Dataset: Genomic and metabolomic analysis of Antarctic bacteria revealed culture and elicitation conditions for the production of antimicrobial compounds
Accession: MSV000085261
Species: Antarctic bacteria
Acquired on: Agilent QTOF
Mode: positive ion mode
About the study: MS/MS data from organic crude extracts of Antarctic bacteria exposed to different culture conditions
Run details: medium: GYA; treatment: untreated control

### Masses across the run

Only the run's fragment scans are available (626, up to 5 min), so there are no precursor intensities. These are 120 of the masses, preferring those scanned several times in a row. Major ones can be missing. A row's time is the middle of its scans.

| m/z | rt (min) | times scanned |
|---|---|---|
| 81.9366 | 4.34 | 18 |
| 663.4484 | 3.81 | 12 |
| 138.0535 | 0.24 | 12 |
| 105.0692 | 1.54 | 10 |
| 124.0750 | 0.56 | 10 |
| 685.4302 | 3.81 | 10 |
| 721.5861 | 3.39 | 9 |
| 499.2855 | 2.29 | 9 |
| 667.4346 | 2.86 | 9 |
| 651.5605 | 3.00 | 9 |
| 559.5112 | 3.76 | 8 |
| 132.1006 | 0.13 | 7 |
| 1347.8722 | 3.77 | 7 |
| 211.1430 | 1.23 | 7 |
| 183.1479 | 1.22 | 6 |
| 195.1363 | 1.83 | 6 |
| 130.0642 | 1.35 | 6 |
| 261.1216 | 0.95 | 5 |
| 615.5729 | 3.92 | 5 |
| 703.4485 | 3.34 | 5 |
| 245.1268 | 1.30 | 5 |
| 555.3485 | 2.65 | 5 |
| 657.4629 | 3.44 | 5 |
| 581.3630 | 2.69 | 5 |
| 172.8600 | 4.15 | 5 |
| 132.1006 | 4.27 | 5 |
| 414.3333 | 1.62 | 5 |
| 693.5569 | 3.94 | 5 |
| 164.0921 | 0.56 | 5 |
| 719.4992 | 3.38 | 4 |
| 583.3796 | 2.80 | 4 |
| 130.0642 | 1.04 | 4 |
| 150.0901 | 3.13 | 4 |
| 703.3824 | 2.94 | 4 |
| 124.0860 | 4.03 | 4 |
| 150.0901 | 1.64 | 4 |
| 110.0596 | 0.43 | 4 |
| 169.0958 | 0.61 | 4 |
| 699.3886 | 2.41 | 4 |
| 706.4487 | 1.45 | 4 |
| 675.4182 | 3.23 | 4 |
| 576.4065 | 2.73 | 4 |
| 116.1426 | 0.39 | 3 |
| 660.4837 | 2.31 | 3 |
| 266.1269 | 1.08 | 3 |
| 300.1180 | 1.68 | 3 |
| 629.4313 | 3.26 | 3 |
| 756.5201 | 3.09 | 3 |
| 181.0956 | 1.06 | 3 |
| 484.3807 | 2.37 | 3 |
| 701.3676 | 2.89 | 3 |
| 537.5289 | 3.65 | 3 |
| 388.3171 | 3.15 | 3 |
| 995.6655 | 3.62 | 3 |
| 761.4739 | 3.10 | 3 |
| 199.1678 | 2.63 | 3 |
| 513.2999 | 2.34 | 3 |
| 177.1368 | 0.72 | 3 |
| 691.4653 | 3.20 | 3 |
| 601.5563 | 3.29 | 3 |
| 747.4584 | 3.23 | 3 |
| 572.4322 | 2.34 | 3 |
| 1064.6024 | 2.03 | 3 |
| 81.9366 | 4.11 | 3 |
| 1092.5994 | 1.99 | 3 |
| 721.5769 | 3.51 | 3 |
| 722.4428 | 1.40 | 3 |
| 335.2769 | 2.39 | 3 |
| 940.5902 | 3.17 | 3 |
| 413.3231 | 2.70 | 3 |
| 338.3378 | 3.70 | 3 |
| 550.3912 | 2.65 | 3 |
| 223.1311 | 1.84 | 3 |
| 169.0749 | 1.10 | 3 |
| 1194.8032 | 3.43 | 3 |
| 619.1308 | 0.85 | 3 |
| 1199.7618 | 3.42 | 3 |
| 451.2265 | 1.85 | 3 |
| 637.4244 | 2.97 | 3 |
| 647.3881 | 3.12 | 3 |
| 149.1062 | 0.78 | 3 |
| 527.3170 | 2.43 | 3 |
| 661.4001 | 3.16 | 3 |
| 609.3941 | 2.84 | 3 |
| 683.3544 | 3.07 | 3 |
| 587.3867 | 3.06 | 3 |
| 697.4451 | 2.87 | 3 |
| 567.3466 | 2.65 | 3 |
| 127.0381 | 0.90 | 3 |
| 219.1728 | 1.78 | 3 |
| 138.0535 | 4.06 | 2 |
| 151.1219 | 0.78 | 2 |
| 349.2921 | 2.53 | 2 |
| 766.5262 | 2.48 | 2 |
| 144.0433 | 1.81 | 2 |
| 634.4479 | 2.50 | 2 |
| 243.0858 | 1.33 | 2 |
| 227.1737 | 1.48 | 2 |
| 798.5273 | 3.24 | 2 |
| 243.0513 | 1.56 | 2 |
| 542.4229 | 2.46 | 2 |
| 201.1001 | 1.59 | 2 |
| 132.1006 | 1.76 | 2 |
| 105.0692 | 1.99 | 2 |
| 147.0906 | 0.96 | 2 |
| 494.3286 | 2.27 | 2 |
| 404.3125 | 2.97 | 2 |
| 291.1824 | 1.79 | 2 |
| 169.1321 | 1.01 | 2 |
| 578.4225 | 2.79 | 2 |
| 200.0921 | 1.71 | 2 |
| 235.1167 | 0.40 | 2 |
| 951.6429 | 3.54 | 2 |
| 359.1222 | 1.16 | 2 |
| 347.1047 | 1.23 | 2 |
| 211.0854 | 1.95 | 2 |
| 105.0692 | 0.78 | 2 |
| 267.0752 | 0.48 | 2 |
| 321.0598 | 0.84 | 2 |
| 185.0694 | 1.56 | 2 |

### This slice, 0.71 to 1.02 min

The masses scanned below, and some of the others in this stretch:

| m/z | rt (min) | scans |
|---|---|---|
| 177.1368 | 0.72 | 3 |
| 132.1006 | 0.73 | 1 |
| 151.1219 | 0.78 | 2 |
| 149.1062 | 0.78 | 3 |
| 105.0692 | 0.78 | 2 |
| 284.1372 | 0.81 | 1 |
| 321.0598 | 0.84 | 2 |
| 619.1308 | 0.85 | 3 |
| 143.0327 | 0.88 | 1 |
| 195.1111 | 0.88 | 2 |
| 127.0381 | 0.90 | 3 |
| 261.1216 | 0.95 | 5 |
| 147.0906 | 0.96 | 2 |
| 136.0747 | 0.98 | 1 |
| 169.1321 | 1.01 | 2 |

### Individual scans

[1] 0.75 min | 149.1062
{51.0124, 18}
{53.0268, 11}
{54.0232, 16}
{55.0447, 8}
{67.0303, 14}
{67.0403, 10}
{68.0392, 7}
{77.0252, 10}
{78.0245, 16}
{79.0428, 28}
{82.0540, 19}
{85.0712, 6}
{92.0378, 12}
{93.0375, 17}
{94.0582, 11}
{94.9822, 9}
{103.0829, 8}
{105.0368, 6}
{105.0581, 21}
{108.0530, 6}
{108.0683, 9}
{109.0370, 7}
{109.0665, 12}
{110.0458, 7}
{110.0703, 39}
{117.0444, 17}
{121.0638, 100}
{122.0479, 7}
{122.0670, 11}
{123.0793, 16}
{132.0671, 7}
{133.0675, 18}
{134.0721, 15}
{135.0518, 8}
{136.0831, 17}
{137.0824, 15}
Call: Best ion formula, uncertain: C9H13N2+. This scan alone may not settle the call.

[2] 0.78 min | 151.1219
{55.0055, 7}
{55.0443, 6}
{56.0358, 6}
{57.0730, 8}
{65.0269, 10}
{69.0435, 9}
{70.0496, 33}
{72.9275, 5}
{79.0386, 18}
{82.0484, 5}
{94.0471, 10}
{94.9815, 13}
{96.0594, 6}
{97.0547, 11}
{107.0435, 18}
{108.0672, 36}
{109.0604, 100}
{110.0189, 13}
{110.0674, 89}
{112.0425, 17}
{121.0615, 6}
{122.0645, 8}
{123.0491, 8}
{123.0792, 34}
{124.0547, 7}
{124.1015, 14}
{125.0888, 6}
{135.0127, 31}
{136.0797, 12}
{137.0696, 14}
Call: Best ion formula, uncertain: C9H15N2+. This scan alone may not settle the call.

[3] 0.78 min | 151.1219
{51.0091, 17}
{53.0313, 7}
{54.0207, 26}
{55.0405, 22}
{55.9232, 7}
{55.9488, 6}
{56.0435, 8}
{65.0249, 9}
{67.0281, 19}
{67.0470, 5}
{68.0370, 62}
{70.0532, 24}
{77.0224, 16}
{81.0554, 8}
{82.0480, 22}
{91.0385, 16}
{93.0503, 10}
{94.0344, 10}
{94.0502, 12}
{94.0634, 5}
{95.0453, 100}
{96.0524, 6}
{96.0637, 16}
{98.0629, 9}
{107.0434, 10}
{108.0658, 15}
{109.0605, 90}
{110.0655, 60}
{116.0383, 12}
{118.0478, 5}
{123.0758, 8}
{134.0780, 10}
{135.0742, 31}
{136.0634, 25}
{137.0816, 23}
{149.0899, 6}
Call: The ion is C9H15N2+. This scan alone may not settle the call. Much of the strong signal is not assigned to this ion.

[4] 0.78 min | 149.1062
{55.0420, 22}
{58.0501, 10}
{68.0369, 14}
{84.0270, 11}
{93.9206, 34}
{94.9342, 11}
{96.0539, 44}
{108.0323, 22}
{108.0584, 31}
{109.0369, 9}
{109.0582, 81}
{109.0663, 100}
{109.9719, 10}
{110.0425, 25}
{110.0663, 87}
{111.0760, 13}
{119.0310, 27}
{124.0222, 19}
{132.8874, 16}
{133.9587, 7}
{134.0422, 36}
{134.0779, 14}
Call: Best ion formula, uncertain: C9H13N2+. This scan alone may not settle the call.

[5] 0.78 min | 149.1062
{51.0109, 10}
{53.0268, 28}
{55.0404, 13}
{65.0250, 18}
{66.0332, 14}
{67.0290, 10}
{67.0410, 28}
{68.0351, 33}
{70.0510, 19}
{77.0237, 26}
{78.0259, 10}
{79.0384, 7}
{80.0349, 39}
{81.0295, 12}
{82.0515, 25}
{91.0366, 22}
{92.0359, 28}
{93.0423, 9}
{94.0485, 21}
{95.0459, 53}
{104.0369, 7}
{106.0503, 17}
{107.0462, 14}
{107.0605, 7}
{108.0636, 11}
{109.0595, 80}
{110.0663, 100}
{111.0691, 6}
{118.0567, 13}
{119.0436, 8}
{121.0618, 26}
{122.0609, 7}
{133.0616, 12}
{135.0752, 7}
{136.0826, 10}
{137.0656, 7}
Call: Best ion formula, uncertain: C9H13N2+. This scan alone may not settle the call. Much of the strong signal is not assigned to this ion.

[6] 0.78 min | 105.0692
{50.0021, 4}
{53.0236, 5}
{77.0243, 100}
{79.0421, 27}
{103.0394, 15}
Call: Best ion formula, uncertain: C8H9+. This scan alone may not settle the call.

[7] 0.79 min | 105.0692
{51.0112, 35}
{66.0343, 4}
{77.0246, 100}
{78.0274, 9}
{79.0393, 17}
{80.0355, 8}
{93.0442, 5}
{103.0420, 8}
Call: Best ion formula, uncertain: C8H9+. This scan alone may not settle the call. Much of the strong signal is not assigned to this ion.

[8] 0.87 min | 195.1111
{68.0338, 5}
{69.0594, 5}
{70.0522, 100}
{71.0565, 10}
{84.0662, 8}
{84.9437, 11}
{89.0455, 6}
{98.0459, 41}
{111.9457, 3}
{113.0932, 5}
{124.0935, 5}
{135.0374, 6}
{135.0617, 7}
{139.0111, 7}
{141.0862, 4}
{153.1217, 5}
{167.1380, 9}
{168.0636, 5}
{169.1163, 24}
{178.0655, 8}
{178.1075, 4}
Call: Ion C10H15N2O2+, likely [M+H]+ of C10H14N2O2; structure open. This scan alone may not settle the call. Confidence 0.78.
Structure candidates for C10H14N2O2 [M+H]+, most likely first: O=C1C2CCCN2C(=O)C2CCCN12: 0.28; not listed: 0.72

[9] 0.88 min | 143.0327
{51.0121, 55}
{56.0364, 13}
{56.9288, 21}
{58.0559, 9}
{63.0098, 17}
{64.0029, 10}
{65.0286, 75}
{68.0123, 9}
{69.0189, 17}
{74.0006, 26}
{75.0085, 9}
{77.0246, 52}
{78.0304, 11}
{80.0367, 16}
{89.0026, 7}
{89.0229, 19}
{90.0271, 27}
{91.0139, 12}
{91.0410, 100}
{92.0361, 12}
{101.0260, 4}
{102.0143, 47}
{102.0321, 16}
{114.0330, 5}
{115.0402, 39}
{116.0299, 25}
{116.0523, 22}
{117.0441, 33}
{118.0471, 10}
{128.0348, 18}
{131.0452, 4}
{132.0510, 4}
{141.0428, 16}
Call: Best ion formula, uncertain: C6H7O4+. This scan alone may not settle the call. Much of the strong signal is not assigned to this ion.

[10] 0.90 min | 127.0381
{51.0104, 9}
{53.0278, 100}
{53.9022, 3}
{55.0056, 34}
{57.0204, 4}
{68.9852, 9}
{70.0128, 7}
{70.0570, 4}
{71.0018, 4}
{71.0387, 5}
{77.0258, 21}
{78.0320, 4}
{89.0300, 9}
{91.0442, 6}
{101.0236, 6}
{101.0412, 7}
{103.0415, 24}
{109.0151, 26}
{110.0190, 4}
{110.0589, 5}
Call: The ion is C6H7O3+. This scan alone may not settle the call.

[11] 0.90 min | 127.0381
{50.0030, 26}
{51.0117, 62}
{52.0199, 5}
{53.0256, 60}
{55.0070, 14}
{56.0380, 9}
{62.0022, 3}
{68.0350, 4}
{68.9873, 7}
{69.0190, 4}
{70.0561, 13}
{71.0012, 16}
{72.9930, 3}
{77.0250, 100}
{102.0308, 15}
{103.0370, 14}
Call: The ion is C6H7O3+. This scan alone may not settle the call. Much of the strong signal is not assigned to this ion.

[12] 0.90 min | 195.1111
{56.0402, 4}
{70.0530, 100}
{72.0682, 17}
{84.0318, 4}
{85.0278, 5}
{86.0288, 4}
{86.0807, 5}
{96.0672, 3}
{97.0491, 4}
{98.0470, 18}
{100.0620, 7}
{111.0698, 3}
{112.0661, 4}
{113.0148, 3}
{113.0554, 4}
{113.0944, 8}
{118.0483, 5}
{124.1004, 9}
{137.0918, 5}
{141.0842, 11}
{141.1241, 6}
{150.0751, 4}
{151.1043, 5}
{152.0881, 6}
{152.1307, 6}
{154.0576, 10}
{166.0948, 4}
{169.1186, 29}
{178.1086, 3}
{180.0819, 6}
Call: Ion C10H15N2O2+, likely [M+H]+ of C10H14N2O2; structure open. This scan alone may not settle the call. Confidence 0.76.
Structure candidates for C10H14N2O2 [M+H]+, most likely first: O=C1C2CCCN2C(=O)C2CCCN12: 0.31; not listed: 0.69
Peak formulas, by exact mass: 113.0944: C7H13O+; 85.0278: C4H5O2+

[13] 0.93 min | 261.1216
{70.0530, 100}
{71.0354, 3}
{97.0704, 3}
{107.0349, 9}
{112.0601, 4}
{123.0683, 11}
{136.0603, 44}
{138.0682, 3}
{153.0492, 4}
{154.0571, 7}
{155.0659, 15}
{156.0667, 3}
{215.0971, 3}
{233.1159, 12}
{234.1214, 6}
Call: Tentatively cyclo(tyrosyl-prolyl), O=C1NC(Cc2ccc(O)cc2)C(=O)N2CCCC12 or a related isomer (C14H16N2O3, [M+H]+). This scan alone may not settle the call. Confidence 0.53.

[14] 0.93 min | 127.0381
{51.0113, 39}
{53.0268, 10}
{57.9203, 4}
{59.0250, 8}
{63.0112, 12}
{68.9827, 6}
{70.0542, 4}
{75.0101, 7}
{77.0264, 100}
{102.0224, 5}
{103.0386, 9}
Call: Best ion formula, uncertain: C6H7O3+. This scan alone may not settle the call. Much of the strong signal is not assigned to this ion.

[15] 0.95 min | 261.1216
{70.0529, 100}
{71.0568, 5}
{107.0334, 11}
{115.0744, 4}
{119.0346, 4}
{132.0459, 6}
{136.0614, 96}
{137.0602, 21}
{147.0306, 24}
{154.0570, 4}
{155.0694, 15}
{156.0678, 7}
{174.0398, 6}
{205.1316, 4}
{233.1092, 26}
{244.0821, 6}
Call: Tentatively cyclo(tyrosyl-prolyl), O=C1NC(Cc2ccc(O)cc2)C(=O)N2CCCC12 or a related isomer (C14H16N2O3, [M+H]+). This scan alone may not settle the call. Confidence 0.52.
Peak formulas, by exact mass: 205.1316: C12H17N2O+; 155.0694: C8H11O3+; 137.0602: C8H9O2+; 115.0744: C6H11O2+

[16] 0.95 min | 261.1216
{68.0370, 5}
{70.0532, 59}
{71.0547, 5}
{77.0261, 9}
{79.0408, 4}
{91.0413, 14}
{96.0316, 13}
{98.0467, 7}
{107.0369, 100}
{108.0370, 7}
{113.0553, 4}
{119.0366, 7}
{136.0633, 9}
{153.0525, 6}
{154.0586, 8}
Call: Tentatively cyclo(tyrosyl-prolyl), O=C1NC(Cc2ccc(O)cc2)C(=O)N2CCCC12 or a related isomer (C14H16N2O3, [M+H]+). This scan alone may not settle the call. Confidence 0.53.
Peak formulas, by exact mass: 153.0525: C8H9O3+

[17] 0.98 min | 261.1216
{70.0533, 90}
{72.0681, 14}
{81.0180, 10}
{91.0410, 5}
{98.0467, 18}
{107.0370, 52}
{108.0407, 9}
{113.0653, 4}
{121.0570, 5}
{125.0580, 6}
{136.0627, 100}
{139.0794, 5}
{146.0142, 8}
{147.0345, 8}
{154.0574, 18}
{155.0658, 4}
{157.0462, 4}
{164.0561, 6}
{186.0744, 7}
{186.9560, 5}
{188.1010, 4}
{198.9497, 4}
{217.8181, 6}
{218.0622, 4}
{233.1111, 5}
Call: Tentatively cyclo(tyrosyl-prolyl), O=C1NC(Cc2ccc(O)cc2)C(=O)N2CCCC12 or a related isomer (C14H16N2O3, [M+H]+). This scan alone may not settle the call. Confidence 0.53.
Peak formulas, by exact mass: 125.0580: C7H9O2+

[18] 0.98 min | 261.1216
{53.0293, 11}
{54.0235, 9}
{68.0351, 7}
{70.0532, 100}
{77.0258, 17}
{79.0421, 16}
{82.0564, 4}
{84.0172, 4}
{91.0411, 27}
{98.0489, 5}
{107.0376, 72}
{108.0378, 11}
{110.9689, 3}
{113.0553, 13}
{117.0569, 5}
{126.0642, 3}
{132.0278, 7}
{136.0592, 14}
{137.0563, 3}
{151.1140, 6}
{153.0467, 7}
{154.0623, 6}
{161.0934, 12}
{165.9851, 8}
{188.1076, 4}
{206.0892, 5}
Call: Tentatively cyclo(tyrosyl-prolyl), O=C1NC(Cc2ccc(O)cc2)C(=O)N2CCCC12 or a related isomer (C14H16N2O3, [M+H]+). This scan alone may not settle the call. Confidence 0.53.

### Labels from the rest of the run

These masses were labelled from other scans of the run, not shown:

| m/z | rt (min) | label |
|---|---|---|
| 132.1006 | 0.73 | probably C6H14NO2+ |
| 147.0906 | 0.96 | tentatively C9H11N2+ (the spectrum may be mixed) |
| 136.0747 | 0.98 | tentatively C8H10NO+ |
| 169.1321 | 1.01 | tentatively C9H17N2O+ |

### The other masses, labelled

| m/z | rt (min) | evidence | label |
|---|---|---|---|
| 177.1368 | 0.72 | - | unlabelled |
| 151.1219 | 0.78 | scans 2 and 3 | tentatively C9H15N2+ |
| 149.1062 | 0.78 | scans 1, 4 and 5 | tentatively C9H13N2+ |
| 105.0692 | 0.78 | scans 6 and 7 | tentatively C8H9+ |
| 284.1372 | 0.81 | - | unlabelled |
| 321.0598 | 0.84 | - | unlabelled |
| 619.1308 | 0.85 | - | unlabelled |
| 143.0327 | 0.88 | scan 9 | tentatively C6H7O4+ (the spectrum may be mixed) |
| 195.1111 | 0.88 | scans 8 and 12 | probably C10H14N2O2 [M+H]+ |
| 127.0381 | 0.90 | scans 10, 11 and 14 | probably C6H7O3+ |
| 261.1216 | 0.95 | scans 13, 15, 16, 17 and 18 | tentatively cyclo(tyrosyl-prolyl) or an isomer, C14H16N2O3 [M+H]+ |